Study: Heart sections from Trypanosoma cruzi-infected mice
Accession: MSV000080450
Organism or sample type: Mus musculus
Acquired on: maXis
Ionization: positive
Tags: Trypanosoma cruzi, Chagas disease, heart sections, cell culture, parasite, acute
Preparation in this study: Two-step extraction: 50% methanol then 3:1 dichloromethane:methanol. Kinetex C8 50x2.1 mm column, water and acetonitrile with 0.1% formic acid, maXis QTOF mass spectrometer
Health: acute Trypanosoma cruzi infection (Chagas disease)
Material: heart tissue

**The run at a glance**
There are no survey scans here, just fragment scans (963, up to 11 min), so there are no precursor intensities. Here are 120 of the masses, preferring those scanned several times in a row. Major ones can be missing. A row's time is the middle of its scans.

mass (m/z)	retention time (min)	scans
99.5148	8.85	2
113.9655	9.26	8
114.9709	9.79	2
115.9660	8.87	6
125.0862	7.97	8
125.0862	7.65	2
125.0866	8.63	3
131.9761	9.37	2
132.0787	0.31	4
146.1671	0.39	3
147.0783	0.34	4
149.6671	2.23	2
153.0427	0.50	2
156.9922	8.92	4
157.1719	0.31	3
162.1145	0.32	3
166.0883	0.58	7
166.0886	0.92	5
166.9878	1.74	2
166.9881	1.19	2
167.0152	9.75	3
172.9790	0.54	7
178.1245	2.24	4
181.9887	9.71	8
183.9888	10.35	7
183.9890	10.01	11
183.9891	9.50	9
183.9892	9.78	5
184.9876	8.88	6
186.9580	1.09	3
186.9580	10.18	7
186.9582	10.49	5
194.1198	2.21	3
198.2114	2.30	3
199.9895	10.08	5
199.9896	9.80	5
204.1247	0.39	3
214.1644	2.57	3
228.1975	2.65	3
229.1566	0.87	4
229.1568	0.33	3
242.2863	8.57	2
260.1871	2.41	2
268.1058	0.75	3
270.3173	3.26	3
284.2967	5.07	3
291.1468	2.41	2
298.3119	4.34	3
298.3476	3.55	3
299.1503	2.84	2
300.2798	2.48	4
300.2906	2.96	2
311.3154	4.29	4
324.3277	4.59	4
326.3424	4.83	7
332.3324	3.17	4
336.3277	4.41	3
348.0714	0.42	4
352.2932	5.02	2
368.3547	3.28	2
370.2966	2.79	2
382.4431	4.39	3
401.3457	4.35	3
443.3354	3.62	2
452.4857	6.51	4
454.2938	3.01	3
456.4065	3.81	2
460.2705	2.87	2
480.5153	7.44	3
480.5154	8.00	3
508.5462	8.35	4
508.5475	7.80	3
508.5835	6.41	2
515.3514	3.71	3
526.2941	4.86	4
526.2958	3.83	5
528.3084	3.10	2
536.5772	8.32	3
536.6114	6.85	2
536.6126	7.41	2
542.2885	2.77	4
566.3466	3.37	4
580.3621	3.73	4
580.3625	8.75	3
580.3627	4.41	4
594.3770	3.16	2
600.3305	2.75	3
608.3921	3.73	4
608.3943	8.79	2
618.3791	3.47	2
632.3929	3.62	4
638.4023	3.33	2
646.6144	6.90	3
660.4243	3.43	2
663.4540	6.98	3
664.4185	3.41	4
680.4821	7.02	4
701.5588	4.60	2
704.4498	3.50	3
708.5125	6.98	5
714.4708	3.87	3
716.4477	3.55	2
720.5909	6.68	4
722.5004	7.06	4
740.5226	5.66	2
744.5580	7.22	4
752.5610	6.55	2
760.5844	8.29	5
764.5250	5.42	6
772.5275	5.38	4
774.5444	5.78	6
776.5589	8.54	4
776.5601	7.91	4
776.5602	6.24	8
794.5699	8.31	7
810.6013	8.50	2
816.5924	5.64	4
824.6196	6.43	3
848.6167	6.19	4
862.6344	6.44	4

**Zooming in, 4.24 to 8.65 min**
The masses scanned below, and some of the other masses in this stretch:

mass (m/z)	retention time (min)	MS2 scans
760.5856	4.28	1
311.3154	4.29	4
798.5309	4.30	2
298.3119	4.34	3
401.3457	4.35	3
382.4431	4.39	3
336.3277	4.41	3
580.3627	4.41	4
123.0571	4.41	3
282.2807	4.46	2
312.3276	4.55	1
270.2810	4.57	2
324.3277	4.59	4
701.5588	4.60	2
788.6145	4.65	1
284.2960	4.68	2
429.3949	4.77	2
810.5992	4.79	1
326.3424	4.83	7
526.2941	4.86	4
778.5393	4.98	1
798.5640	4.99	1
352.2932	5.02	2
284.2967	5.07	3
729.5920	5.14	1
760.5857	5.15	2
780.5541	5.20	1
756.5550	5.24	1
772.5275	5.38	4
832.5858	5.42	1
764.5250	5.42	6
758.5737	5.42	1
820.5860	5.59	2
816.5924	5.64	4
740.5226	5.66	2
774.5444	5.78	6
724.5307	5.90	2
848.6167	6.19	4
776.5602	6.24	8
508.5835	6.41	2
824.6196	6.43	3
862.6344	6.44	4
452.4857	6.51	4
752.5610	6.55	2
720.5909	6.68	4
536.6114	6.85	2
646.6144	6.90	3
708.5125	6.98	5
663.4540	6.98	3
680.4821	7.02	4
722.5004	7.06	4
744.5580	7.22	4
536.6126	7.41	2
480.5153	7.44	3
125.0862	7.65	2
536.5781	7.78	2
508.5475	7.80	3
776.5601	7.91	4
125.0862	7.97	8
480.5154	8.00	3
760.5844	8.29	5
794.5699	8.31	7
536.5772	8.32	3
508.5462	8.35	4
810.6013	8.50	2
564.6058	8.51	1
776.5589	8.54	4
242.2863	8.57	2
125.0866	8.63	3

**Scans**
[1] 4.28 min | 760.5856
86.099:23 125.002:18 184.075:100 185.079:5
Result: [M+H]+ of PC 34:1, C42H82NO8P (rule-based lipid annotation).

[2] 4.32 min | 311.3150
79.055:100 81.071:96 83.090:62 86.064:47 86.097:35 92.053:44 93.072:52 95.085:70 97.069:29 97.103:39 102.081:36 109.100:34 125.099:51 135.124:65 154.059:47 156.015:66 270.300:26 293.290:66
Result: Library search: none. Formula: undetermined. Low-mass fragments fit 97.103 C7H13+, 86.097 C5H12N+, 81.071 C6H9+, 79.055 C6H7+.

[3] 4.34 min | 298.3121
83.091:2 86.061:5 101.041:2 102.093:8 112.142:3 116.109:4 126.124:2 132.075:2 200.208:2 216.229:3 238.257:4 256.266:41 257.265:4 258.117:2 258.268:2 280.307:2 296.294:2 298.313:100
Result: C19H40NO+; most likely C19H39NO as [M+H]+. No structure assigned. A better scan would help confirm this. Estimated probability 0.89.
Annotated peaks: 298.313 = precursor; 256.266 = C16H34NO+ (C3H6 lost); 86.061 = C4H8NO+
Ranked candidates for C19H39NO [M+H]+: Hexadecanoic acid propylamide, CCCCCCCCCCCCCCCC(=O)NCCC, p=0.28; Palmitoylisopropylamide, CCCCCCCCCCCCCCCC(=O)NC(C)C, p=0.04; something else, p=0.68

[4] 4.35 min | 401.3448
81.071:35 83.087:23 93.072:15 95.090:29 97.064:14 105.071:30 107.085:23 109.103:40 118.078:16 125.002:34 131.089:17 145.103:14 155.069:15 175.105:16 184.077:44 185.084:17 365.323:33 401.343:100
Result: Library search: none. Formula: undetermined. Losses from the precursor: 2 H2O to 365.323. Low-mass fragments fit 105.071 C8H9+, 81.071 C6H9+.

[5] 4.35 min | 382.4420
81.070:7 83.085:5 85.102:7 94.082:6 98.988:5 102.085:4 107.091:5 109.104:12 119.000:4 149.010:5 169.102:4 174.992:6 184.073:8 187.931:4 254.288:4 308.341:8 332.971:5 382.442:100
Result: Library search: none. Formula: undetermined. Low-mass fragments fit 169.102 C13H13+, 85.102 C6H13+, 83.085 C6H11+, 81.070 C6H9+.

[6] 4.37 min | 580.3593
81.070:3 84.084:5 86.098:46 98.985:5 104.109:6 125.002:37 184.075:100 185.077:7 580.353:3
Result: C28H55NO9P+; most likely C28H54NO9P as [M+H]+. No structure assigned. Estimated probability 0.90.
Annotated peaks: 104.109 = C5H14NO+; 98.985 = H4O4P+

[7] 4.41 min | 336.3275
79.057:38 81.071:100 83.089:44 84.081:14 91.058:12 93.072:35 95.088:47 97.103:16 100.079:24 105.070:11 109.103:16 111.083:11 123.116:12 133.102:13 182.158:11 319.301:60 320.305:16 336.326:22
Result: The ion is C22H42NO+. A better scan would help confirm this.

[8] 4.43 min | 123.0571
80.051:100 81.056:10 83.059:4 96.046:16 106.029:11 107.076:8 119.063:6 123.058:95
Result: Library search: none. Formula: undetermined. Losses from the precursor: HCN to 96.046, HNCO to 80.051. Low-mass fragments fit 96.046 C5H6NO+.

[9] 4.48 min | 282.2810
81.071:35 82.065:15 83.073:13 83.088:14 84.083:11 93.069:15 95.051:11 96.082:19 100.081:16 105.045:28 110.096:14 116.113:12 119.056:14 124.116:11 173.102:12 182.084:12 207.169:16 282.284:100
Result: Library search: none. Formula: undetermined. Low-mass fragments fit 96.082 C6H10N+, 82.065 C5H8N+, 81.071 C6H9+.

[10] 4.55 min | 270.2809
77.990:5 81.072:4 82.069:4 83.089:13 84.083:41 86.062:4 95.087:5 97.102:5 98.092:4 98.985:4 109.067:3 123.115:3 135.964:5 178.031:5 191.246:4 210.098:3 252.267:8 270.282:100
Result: Ion formula probably C17H36NO+. A better scan would help confirm this.

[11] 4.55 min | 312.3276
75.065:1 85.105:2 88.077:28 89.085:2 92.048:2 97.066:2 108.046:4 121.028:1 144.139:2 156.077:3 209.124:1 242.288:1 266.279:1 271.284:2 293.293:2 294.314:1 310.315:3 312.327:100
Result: C20H42NO+; most likely C20H41NO as [M+H]+. No structure assigned. A better scan would help confirm this. Estimated probability 0.78.
Annotated peaks: 312.327 = precursor; 294.314 = C20H40N+ (H2O lost); 144.139 = C8H18NO+; 97.066 = C6H9O+; 88.077 = C4H10NO+
Ranked candidates for C20H41NO [M+H]+: N-propylheptadecanamide, CCCCCCCCCCCCCCCCC(=O)NCCC, p=0.12; something else, p=0.88

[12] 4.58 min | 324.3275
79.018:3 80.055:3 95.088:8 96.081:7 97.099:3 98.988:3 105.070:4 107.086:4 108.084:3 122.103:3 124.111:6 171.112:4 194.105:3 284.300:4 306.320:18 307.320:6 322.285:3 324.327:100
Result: Ion formula probably C21H42NO+. A better scan would help confirm this.

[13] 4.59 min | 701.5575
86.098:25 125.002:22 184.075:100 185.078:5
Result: SM 34:2;O2, C39H77N2O6P, [M+H]+; sphingomyelin by its class-specific fragments.

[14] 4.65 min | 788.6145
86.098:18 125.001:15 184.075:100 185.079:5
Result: Fragments are those of a phosphatidylcholine. Mass fits PC 36:1, C44H86NO8P, as [M+H]+.

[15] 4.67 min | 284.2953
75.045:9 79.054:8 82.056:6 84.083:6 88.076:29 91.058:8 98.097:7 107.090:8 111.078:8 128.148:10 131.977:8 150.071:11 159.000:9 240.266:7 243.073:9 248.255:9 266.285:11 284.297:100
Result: The ion is C18H38NO+.

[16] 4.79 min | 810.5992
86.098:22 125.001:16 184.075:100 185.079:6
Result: phosphatidylcholine; PC 38:4; C46H84NO8P; [M+H]+. Sum composition; the individual chains are not resolved.

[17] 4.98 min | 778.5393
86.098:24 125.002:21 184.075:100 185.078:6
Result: PC 36:6, C44H76NO8P, [M+H]+; phosphatidylcholine by its class-specific fragments.

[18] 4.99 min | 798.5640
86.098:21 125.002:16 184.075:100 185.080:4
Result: Lipid PC 36:4;O (C44H80NO9P, [M+H]+); chains and positions are not fixed. Estimated probability 0.96.
Annotated peaks: 184.075 = C12H10NO+

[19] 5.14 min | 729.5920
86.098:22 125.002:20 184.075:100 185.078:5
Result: SM 36:2;O2, C41H81N2O6P, [M+H]+; sphingomyelin by its class-specific fragments.

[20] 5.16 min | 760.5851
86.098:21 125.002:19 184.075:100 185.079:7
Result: [M+H]+ of PC 34:1, C42H82NO8P (rule-based lipid annotation).
Annotated peaks: 184.075 = C12H10NO+

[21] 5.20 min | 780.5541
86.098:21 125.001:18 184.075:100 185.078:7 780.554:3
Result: Level 3: PC 36:5 | C44H78NO8P | [M+H]+. Sum composition; the individual chains are not resolved.

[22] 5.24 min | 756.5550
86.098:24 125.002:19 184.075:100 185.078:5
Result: Fragments are those of a phosphatidylcholine. Mass fits PC 34:3, C42H78NO8P, as [M+H]+.

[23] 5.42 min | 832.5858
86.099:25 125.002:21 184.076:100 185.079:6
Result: Fragments are those of a phosphatidylcholine. Mass fits PC 40:7, C48H82NO8P, as [M+H]+.
Annotated peaks: 184.076 = C12H10NO+

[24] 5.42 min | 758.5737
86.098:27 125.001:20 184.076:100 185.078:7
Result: Level 3: PC 34:2 | C42H80NO8P | [M+H]+. Sum composition; the individual chains are not resolved.
Annotated peaks: 184.076 = C12H10NO+

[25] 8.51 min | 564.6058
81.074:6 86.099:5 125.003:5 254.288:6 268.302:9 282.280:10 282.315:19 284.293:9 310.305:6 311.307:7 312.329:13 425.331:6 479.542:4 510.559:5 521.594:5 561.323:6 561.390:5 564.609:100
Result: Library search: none. Formula candidates: C38H78NO+ 0.28.

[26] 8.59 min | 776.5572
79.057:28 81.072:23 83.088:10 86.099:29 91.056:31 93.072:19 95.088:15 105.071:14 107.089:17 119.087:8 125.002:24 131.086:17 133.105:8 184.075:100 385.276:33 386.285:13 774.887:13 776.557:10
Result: Ion formula probably C45H79NO7P+. Estimated probability 0.85. Likely class: Glycerophospholipids.
Annotated peaks: 776.557 = precursor; 385.276 = C25H37O3+; 131.086 = C10H11+; 119.087 = C9H11+; 105.071 = C8H9+

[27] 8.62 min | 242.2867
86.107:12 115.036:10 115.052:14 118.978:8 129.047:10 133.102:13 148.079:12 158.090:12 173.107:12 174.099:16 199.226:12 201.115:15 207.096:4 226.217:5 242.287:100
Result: Ion formula probably C16H36N+. A better scan would help confirm this.

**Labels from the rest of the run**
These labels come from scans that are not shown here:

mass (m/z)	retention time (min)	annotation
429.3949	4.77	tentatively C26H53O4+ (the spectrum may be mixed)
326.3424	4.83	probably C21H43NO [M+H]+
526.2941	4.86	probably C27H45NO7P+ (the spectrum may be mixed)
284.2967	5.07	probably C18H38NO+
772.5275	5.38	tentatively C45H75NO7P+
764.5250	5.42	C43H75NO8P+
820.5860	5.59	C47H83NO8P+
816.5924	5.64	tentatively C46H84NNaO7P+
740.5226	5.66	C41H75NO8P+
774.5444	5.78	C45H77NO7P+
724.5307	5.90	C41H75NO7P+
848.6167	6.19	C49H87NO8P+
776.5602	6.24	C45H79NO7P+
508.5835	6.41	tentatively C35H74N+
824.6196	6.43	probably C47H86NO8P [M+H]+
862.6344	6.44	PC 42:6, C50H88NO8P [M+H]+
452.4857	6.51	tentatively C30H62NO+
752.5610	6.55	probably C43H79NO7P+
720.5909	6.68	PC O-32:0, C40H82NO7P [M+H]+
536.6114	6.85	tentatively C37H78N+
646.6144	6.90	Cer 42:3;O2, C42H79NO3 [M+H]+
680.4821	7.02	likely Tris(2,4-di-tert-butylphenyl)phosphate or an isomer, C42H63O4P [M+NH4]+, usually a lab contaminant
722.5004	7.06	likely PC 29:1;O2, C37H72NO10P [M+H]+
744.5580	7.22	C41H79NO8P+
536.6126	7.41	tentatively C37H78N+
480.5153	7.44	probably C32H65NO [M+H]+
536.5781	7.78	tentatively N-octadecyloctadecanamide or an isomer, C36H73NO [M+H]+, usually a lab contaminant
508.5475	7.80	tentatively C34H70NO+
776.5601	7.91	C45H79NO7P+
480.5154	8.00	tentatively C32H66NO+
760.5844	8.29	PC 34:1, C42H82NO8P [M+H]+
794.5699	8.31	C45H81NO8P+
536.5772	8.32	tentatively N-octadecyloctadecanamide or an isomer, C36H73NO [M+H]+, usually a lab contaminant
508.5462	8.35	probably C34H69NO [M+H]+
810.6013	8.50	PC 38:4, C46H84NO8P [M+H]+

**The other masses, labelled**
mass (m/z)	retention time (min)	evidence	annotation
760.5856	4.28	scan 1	PC 34:1, C42H82NO8P [M+H]+
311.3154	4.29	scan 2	not assigned
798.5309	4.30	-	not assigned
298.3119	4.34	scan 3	probably C19H39NO [M+H]+
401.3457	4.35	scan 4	not assigned
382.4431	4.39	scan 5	not assigned
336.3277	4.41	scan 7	probably C22H42NO+
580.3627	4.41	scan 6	probably C28H54NO9P [M+H]+
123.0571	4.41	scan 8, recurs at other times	not assigned (perhaps background, or a peak's tail)
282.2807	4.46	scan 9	not assigned
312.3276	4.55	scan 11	probably C20H41NO [M+H]+
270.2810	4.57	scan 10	tentatively C17H36NO+
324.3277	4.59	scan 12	tentatively C21H42NO+
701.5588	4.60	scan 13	SM 34:2;O2, C39H77N2O6P [M+H]+
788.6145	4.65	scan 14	PC 36:1, C44H86NO8P [M+H]+
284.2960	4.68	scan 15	probably C18H38NO+
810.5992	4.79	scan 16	PC 38:4, C46H84NO8P [M+H]+
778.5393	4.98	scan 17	PC 36:6, C44H76NO8P [M+H]+
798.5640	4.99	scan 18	PC 36:4;O, C44H80NO9P [M+H]+
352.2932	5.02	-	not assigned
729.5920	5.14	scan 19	SM 36:2;O2, C41H81N2O6P [M+H]+
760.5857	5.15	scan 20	PC 34:1, C42H82NO8P [M+H]+
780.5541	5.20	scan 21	PC 36:5, C44H78NO8P [M+H]+
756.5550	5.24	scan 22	PC 34:3, C42H78NO8P [M+H]+
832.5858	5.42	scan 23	PC 40:7, C48H82NO8P [M+H]+
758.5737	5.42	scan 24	PC 34:2, C42H80NO8P [M+H]+
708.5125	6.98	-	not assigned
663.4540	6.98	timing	probably [M+H]+ of the molecule that gives 680.4821 (likely Tris(2,4-di-tert-butylphenyl)phosphate or an isomer), usually a lab contaminant
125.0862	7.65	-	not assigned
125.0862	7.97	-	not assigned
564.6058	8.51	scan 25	not assigned
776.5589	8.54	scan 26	tentatively C45H79NO7P+
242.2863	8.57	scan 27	tentatively C16H36N+
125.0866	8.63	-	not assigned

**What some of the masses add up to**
- At 7.02 min, 2 masses probably come from one molecule, likely Tris(2,4-di-tert-butylphenyl)phosphate or an isomer (C42H63O4P), usually a lab contaminant: 680.4821 [M+NH4]+ and 663.4540 [M+H]+.